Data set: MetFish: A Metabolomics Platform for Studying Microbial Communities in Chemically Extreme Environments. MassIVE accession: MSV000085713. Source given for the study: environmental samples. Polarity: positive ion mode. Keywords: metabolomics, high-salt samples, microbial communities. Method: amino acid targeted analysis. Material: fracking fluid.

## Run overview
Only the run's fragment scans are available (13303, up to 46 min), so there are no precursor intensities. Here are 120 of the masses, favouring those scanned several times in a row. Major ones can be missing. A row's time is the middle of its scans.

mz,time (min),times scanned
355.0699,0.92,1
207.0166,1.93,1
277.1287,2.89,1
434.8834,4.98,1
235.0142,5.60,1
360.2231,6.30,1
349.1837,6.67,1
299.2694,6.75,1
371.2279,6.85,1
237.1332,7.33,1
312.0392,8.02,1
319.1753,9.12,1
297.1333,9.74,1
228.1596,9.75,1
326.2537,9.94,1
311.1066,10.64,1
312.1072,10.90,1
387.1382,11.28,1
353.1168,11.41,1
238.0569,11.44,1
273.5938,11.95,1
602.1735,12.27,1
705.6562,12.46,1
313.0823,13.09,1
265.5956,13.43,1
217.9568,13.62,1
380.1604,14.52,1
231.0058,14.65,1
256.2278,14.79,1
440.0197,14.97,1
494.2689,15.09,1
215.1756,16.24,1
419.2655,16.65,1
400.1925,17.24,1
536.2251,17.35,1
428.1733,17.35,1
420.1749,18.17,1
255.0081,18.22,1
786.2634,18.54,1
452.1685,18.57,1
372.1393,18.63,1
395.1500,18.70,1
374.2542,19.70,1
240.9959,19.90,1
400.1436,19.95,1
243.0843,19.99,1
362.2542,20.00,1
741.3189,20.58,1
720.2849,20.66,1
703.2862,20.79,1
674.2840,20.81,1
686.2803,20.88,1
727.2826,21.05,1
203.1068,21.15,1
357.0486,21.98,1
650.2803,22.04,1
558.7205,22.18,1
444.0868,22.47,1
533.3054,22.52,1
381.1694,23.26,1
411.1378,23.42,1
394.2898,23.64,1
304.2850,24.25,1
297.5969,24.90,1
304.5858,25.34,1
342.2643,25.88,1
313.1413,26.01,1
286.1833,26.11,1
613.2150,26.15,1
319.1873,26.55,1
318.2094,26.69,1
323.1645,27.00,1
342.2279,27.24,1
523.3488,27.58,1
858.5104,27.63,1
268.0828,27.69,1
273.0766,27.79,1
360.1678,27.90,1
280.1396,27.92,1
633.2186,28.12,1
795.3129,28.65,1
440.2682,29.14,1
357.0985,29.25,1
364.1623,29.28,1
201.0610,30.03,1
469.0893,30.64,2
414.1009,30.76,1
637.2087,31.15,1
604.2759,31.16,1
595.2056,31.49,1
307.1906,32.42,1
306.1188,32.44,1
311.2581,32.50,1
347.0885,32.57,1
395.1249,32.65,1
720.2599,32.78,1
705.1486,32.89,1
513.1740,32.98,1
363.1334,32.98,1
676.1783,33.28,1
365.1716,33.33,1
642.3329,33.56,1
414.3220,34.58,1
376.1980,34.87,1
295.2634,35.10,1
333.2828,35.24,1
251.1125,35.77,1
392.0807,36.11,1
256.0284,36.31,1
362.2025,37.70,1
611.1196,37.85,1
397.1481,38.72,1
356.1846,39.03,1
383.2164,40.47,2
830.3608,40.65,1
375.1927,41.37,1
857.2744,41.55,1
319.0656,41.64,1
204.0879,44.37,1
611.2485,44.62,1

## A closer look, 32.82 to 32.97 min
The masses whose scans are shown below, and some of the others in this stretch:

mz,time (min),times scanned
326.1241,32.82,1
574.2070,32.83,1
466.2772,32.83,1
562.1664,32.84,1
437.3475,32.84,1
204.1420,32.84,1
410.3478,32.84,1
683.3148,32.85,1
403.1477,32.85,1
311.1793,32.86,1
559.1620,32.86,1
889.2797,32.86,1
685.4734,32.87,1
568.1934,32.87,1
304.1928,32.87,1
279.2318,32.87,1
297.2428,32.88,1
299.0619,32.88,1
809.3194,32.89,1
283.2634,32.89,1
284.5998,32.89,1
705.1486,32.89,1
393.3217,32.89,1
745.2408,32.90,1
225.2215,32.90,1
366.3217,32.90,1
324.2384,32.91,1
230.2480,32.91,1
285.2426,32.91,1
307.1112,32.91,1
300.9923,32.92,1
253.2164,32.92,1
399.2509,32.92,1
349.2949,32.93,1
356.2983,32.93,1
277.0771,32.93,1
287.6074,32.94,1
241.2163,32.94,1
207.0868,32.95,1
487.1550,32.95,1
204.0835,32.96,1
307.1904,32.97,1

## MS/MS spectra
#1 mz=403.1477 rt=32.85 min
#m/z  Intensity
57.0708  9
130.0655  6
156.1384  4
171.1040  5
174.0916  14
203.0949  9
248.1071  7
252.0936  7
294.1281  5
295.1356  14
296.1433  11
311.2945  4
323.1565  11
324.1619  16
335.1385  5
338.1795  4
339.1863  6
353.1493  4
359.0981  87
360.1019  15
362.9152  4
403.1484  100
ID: Best ion formula, uncertain: C24H23N2O2S+. Estimated probability 0.54.
Assigned peaks: 57.0708 C4H9+; 130.0655 C9H8N+; 203.0949 C12H13NO2+•; 294.1281 C22H16N+; 323.1565 C23H19N2+ loss of CH4O2S; 339.1863 C24H23N2+ loss of O2S; 359.0981 C22H17NO2S+•; 403.1484 C24H23N2O2S+ (precursor)

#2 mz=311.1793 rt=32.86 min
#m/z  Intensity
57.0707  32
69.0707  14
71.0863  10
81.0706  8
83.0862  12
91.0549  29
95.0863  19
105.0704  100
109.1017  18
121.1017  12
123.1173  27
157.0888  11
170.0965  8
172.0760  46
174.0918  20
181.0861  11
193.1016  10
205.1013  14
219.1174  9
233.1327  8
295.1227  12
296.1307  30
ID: By mass alone: 123.1173 C9H15+, 121.1017 C9H13+, 109.1017 C8H13+, 105.0704 C8H9+, 95.0863 C7H11+, 91.0549 C7H7+, 83.0862 C6H11+, 81.0706 C6H9+, 71.0863 C5H11+, 69.0707 C5H9+, 57.0707 C4H9+. Ranked ion formulas (unconfirmed): C16H27N2O2S+, score 0.36.

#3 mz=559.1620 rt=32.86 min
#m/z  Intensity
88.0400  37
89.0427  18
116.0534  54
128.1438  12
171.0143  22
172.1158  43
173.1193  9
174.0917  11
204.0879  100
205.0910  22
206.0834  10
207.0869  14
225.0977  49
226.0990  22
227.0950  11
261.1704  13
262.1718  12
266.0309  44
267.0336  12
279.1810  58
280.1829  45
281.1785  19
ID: By mass alone: 128.1438 C8H18N+, 88.0400 C3H6NO2+.

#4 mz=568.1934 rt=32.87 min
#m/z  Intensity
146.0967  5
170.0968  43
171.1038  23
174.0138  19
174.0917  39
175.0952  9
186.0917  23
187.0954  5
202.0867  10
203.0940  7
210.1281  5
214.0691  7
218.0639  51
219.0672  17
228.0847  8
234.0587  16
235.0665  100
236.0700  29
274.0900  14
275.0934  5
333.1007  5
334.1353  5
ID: By mass alone: 146.0967 C10H12N+.

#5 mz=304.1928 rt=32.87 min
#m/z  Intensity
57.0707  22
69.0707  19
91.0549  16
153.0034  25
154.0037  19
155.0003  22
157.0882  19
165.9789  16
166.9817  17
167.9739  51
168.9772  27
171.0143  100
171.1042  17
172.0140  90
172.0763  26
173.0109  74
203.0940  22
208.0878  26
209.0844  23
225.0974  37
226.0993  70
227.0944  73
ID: By mass alone: 91.0549 C7H7+, 69.0707 C5H9+, 57.0707 C4H9+.

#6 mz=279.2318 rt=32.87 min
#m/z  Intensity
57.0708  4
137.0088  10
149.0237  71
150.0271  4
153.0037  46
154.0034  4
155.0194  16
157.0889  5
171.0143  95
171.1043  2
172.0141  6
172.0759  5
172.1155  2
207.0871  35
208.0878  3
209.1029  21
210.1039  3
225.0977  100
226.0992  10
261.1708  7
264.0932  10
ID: Best ion formula, uncertain: C18H31O2+. Another ion of the same compound would help confirm this. Some main peaks are unassigned, so the spectrum may be mixed.

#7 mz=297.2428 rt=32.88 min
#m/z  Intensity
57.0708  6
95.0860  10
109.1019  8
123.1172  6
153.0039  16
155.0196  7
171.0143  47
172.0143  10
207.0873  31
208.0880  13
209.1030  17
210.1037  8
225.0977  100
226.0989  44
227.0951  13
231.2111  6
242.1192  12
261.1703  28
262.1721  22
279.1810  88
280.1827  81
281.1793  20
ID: Best ion formula, uncertain: C18H33O3+. Some main peaks are unassigned, so the spectrum may be mixed.

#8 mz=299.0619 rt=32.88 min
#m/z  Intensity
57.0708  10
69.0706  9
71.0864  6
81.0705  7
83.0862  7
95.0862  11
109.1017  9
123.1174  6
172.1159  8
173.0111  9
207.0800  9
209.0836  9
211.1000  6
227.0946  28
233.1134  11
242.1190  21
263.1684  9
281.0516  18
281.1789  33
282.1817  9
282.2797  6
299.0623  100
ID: Mass differences fit H2O to 281.0516. By mass alone: 95.0862 C7H11+, 83.0862 C6H11+, 81.0705 C6H9+, 71.0864 C5H11+, 69.0706 C5H9+, 57.0708 C4H9+.

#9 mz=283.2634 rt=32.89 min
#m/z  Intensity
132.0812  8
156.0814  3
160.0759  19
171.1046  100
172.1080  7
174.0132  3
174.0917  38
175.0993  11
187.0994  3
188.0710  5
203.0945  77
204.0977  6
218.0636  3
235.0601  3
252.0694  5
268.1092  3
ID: Best ion formula, uncertain: C18H35O2+. Some main peaks are unassigned, so the spectrum may be mixed.

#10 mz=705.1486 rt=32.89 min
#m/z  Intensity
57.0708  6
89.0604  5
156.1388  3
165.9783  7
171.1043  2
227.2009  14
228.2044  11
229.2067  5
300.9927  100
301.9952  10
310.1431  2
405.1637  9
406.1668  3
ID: By mass alone: 89.0604 C4H9O2+, 57.0708 C4H9+.

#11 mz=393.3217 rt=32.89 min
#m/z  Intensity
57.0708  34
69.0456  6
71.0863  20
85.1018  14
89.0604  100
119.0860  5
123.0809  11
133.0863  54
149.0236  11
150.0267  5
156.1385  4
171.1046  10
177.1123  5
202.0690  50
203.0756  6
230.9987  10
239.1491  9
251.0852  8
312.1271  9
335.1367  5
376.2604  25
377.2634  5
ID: Ion C21H45O6+, likely [M+H]+ of C21H44O6; structure open. Estimated probability 0.81. Class: Organooxygen compounds.
Candidates for C21H44O6 [M+H]+, with the chance of each: 2-[2-[2-[2-(2-undecoxyethoxy)ethoxy]ethoxy]ethoxy]ethanol, CCCCCCCCCCCOCCOCCOCCOCCOCCO 37%; CCCCCCCCCC(C)OCCOCCOCCOCCOCCO 7%; CCCCCCCC(C)CCOCCOCCOCCOCCOCCO 5%; CCCCCCCCC(C)COCCOCCOCCOCCOCCO 4%; not listed 47%
Assigned peaks: 57.0708 C4H9+; 71.0863 C5H11+; 85.1018 C6H13+; 119.0860 C9H11+; 123.0809 C8H11O+; 239.1491 C10H23O6+

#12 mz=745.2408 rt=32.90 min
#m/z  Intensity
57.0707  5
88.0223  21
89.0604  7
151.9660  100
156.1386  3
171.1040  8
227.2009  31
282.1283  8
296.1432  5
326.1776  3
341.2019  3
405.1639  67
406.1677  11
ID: By mass alone: 89.0604 C4H9O2+, 57.0707 C4H9+.

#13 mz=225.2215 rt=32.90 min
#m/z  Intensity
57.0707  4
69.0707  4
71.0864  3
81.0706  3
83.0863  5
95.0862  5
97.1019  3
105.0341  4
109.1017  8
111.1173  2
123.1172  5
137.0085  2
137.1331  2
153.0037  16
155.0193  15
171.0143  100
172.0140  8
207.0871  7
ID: Ion C15H29O+, likely [M+H]+ of C15H28O; structure open. Some main peaks are unassigned, so the spectrum may be mixed.

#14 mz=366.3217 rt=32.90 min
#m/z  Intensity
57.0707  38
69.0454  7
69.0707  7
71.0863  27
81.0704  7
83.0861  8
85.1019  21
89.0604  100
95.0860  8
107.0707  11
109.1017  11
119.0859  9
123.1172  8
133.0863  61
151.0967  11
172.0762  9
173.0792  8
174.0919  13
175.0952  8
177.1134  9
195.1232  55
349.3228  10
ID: Tentatively 2-[2-[2-(2-undecoxyethoxy)ethoxy]ethoxy]ethanol, CCCCCCCCCCCOCCOCCOCCOCCO or a related isomer (C19H40O5, [M+NH4]+). Estimated probability 0.52. Class: Organooxygen compounds.
Candidates for C19H40O5 [M+NH4]+, with the chance of each: 2-[2-[2-(2-undecoxyethoxy)ethoxy]ethoxy]ethanol, CCCCCCCCCCCOCCOCCOCCOCCO 29%; 2-[2-[2-[2-(9-methyldecoxy)ethoxy]ethoxy]ethoxy]ethanol, CC(C)CCCCCCCCOCCOCCOCCOCCO 4%; not listed 67%
Assigned peaks: 57.0707 C4H9+; 69.0707 C5H9+; 71.0863 C5H11+; 81.0704 C6H9+; 83.0861 C6H11+; 85.1019 C6H13+; 95.0860 C7H11+; 107.0707 C4H11O3+; 109.1017 C8H13+; 119.0859 C9H11+; 123.1172 C9H15+; 151.0967 C6H15O4+; 195.1232 C8H19O5+

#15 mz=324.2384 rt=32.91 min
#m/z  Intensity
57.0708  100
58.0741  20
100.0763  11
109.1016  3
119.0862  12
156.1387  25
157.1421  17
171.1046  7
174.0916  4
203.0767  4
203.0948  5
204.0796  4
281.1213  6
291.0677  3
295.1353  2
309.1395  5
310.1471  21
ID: Best ion formula, uncertain: C15H34NO6+. Estimated probability 0.54.
Assigned peaks: 57.0708 C4H9+; 119.0862 C9H11+; 156.1387 C9H18NO+

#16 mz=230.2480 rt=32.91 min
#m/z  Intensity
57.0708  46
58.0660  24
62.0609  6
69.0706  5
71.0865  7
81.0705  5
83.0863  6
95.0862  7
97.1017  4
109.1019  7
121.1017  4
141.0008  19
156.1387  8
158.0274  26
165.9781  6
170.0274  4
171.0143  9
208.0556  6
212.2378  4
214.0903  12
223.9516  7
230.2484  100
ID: Composition C14H32NO+; not identified further. Estimated probability 0.97.
Assigned peaks: 57.0708 C4H9+; 69.0706 C5H9+; 71.0865 C5H11+; 81.0705 C6H9+; 83.0863 C6H11+; 95.0862 C7H11+; 97.1017 C7H13+; 109.1019 C8H13+; 212.2378 C14H30N+ loss of H2O; 230.2484 C14H32NO+ (precursor)

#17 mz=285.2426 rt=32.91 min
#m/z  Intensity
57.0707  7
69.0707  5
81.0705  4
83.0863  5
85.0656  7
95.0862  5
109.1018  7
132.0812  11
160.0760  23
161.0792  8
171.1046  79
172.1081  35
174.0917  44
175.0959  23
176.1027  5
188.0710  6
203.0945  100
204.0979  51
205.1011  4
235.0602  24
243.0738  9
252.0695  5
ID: Best ion formula, uncertain: C17H33O3+. Some main peaks are unassigned, so the spectrum may be mixed.

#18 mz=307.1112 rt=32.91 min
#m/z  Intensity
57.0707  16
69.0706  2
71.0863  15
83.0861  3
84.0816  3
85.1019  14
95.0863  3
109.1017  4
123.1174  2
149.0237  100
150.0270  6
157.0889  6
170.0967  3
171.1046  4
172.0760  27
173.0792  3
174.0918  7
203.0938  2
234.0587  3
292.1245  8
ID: Best ion formula, uncertain: C15H19N2O3S+. Estimated probability 0.75.
Assigned peaks: 57.0707 C4H9+; 71.0863 C5H11+; 85.1019 C6H13+; 149.0237 C8H5O3+; 172.0760 C11H10NO+

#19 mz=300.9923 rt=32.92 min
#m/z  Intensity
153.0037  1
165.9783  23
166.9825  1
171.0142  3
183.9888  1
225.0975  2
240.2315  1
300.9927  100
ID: Ion C14H9N2S3+, likely [M+H]+ of C14H8N2S3; structure open. Estimated probability 0.95.
Candidates for C14H8N2S3 [M+H]+, with the chance of each: 2-(1,3-benzothiazol-2-ylsulfanyl)-1,3-benzothiazole, c1ccc2sc(Sc3nc4ccccc4s3)nc2c1 18%; 1-isothiocyanato-4-(4-isothiocyanatophenyl)sulfanylbenzene, S=C=Nc1ccc(Sc2ccc(N=C=S)cc2)cc1 15%; 1-isothiocyanato-2-(2-isothiocyanatophenyl)sulfanylbenzene, S=C=Nc1ccccc1Sc1ccccc1N=C=S 3%; not listed 64%
Assigned peaks: 165.9783 C7H4NS2+; 300.9927 C14H9N2S3+ (precursor)

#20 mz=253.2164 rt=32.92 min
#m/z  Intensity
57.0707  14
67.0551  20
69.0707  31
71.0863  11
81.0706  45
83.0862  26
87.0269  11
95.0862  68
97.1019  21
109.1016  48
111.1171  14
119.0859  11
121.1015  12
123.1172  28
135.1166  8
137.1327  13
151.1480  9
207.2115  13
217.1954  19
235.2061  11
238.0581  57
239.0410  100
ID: Composition C16H29O2+; not identified further. Estimated probability 1.00.
Assigned peaks: 57.0707 C4H9+; 67.0551 C5H7+; 69.0707 C5H9+; 71.0863 C5H11+; 81.0706 C6H9+; 83.0862 C6H11+; 95.0862 C7H11+; 97.1019 C7H13+; 109.1016 C8H13+; 111.1171 C8H15+; 119.0859 C9H11+; 121.1015 C9H13+; 123.1172 C9H15+; 135.1166 C10H15+; 137.1327 C10H17+; 151.1480 C11H19+; 207.2115 C15H27+ loss of CH2O2; 217.1954 C16H25+ loss of 2 H2O; 235.2061 C16H27O+ loss of H2O

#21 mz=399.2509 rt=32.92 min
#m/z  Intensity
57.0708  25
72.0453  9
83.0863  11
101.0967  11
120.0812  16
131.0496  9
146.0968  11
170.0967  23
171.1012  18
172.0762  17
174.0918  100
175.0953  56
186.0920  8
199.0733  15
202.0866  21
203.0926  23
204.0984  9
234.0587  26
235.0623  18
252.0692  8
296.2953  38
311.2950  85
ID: By mass alone: 146.0968 C10H12N+, 120.0812 C8H10N+, 101.0967 C6H13O+, 83.0863 C6H11+, 72.0453 C3H6NO+, 57.0708 C4H9+.

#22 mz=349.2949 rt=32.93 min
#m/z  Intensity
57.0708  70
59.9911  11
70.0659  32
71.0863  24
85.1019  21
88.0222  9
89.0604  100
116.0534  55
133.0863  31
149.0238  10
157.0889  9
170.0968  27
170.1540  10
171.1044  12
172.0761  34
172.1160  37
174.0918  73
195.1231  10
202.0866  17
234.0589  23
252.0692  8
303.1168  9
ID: Elutes with scan 14, and together they fit one molecule, C19H40O5, as [M+NH4]+ there and [M+H]+ here. Going by this scan only: By mass alone: 133.0863 C6H13O3+, 89.0604 C4H9O2+, 85.1019 C6H13+, 71.0863 C5H11+, 70.0659 C4H8N+, 57.0708 C4H9+.

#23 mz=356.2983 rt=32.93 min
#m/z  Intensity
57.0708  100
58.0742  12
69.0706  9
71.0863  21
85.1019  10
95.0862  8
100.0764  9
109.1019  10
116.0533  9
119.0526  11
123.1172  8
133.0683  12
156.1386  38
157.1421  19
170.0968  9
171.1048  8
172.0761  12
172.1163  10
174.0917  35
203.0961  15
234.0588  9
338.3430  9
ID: Ranked ion formulas (unconfirmed): C21H42NOS+, score 0.76. Top candidate: [M+H]+ of C21H41NOS. Under C21H42NOS+: assigned ions: 172.1163 C9H18NS+, 156.1386 C9H18NO+, 133.0683 C6H13OS+, 123.1172 C9H15+, 119.0526 C5H11OS+, 116.0533 C5H10NS+, 109.1019 C8H13+, 100.0764 C5H10NO+, 95.0862 C7H11+, 85.1019 C6H13+, 71.0863 C5H11+, 69.0706 C5H9+, 57.0708 C4H9+.

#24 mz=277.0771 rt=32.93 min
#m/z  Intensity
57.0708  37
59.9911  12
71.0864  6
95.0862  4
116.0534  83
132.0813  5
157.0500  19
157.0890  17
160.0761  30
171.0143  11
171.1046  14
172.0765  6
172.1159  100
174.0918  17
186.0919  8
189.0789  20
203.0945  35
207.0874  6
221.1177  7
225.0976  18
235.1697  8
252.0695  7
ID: By mass alone: 71.0864 C5H11+, 57.0708 C4H9+. Ranked ion formulas (unconfirmed): C11H18ClN2O2S+, score 0.09.

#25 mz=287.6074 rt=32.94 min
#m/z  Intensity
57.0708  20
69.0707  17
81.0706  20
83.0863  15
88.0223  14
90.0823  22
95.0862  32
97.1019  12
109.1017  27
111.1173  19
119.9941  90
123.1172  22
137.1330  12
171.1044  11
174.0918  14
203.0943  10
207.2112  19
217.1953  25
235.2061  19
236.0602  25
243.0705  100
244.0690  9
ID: By mass alone: 83.0863 C6H11+, 81.0706 C6H9+, 69.0707 C5H9+, 57.0708 C4H9+.

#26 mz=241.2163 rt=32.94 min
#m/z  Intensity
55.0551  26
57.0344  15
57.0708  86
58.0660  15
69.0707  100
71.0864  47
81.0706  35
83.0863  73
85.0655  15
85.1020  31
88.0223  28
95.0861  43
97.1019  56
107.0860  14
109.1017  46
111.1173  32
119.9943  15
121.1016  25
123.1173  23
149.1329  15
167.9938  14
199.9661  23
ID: Composition C15H29O2+; not identified further. Estimated probability 1.00.
Assigned peaks: 55.0551 C4H7+; 57.0344 C3H5O+; 57.0708 C4H9+; 69.0707 C5H9+; 71.0864 C5H11+; 81.0706 C6H9+; 83.0863 C6H11+; 85.0655 C5H9O+; 85.1020 C6H13+; 95.0861 C7H11+; 97.1019 C7H13+; 107.0860 C8H11+; 109.1017 C8H13+; 111.1173 C8H15+; 121.1016 C9H13+; 123.1173 C9H15+

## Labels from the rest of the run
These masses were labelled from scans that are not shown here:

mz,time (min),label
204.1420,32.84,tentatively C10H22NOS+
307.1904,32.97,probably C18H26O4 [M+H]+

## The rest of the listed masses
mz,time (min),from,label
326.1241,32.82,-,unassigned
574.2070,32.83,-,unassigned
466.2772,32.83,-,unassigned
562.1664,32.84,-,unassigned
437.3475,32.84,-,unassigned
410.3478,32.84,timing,probably [M+NH4]+ of the molecule that gives 393.3217 (C21H44O6)
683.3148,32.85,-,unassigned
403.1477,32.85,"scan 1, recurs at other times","tentatively C24H23N2O2S+ (perhaps background, or a peak's tail)"
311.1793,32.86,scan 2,unassigned
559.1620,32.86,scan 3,unassigned
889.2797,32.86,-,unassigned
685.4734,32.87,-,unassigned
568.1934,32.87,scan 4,unassigned
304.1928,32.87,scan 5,unassigned
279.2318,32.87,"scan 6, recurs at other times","tentatively C18H31O2+ (the spectrum may be mixed) (perhaps background, or a peak's tail)"
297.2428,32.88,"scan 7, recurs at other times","tentatively C18H33O3+ (the spectrum may be mixed) (perhaps background, or a peak's tail)"
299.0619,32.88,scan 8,unassigned
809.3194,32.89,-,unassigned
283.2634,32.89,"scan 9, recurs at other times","tentatively C18H35O2+ (the spectrum may be mixed) (perhaps background, or a peak's tail)"
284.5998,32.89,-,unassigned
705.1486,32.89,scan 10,unassigned
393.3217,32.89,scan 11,probably C21H44O6 [M+H]+
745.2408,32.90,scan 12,unassigned
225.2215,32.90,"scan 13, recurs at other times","probably C15H28O [M+H]+ (the spectrum may be mixed) (perhaps background, or a peak's tail)"
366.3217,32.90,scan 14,"tentatively 2-[2-[2-(2-undecoxyethoxy)ethoxy]ethoxy]ethanol or an isomer, C19H40O5 [M+NH4]+, usually a lab contaminant"
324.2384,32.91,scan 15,tentatively C15H34NO6+
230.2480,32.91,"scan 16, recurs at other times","C14H32NO+ (perhaps background, or a peak's tail)"
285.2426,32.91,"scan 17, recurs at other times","tentatively C17H33O3+ (the spectrum may be mixed) (perhaps background, or a peak's tail)"
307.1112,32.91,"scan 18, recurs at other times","tentatively C15H19N2O3S+ (perhaps background, or a peak's tail)"
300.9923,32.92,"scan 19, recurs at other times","probably C14H8N2S3 [M+H]+ (perhaps background, or a peak's tail)"
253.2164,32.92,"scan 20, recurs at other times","C16H29O2+ (perhaps background, or a peak's tail)"
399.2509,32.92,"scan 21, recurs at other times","unassigned (perhaps background, or a peak's tail)"
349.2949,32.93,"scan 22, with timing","probably [M+H]+ of the molecule that gives 366.3217 (C19H40O5), usually a lab contaminant"
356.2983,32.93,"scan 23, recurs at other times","unassigned (perhaps background, or a peak's tail)"
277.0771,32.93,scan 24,unassigned
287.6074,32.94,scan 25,unassigned
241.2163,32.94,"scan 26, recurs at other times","C15H29O2+ (perhaps background, or a peak's tail)"
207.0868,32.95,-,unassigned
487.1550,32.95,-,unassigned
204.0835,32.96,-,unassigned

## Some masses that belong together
- At 32.89 min, 2 masses probably come from one molecule, C21H44O6: 393.3217 [M+H]+ and 410.3478 [M+NH4]+.
- At 32.90 min, 2 masses probably come from one molecule, tentatively 2-[2-[2-(2-undecoxyethoxy)ethoxy]ethoxy]ethanol or an isomer (C19H40O5), usually a lab contaminant: 366.3217 [M+NH4]+ and 349.2949 [M+H]+.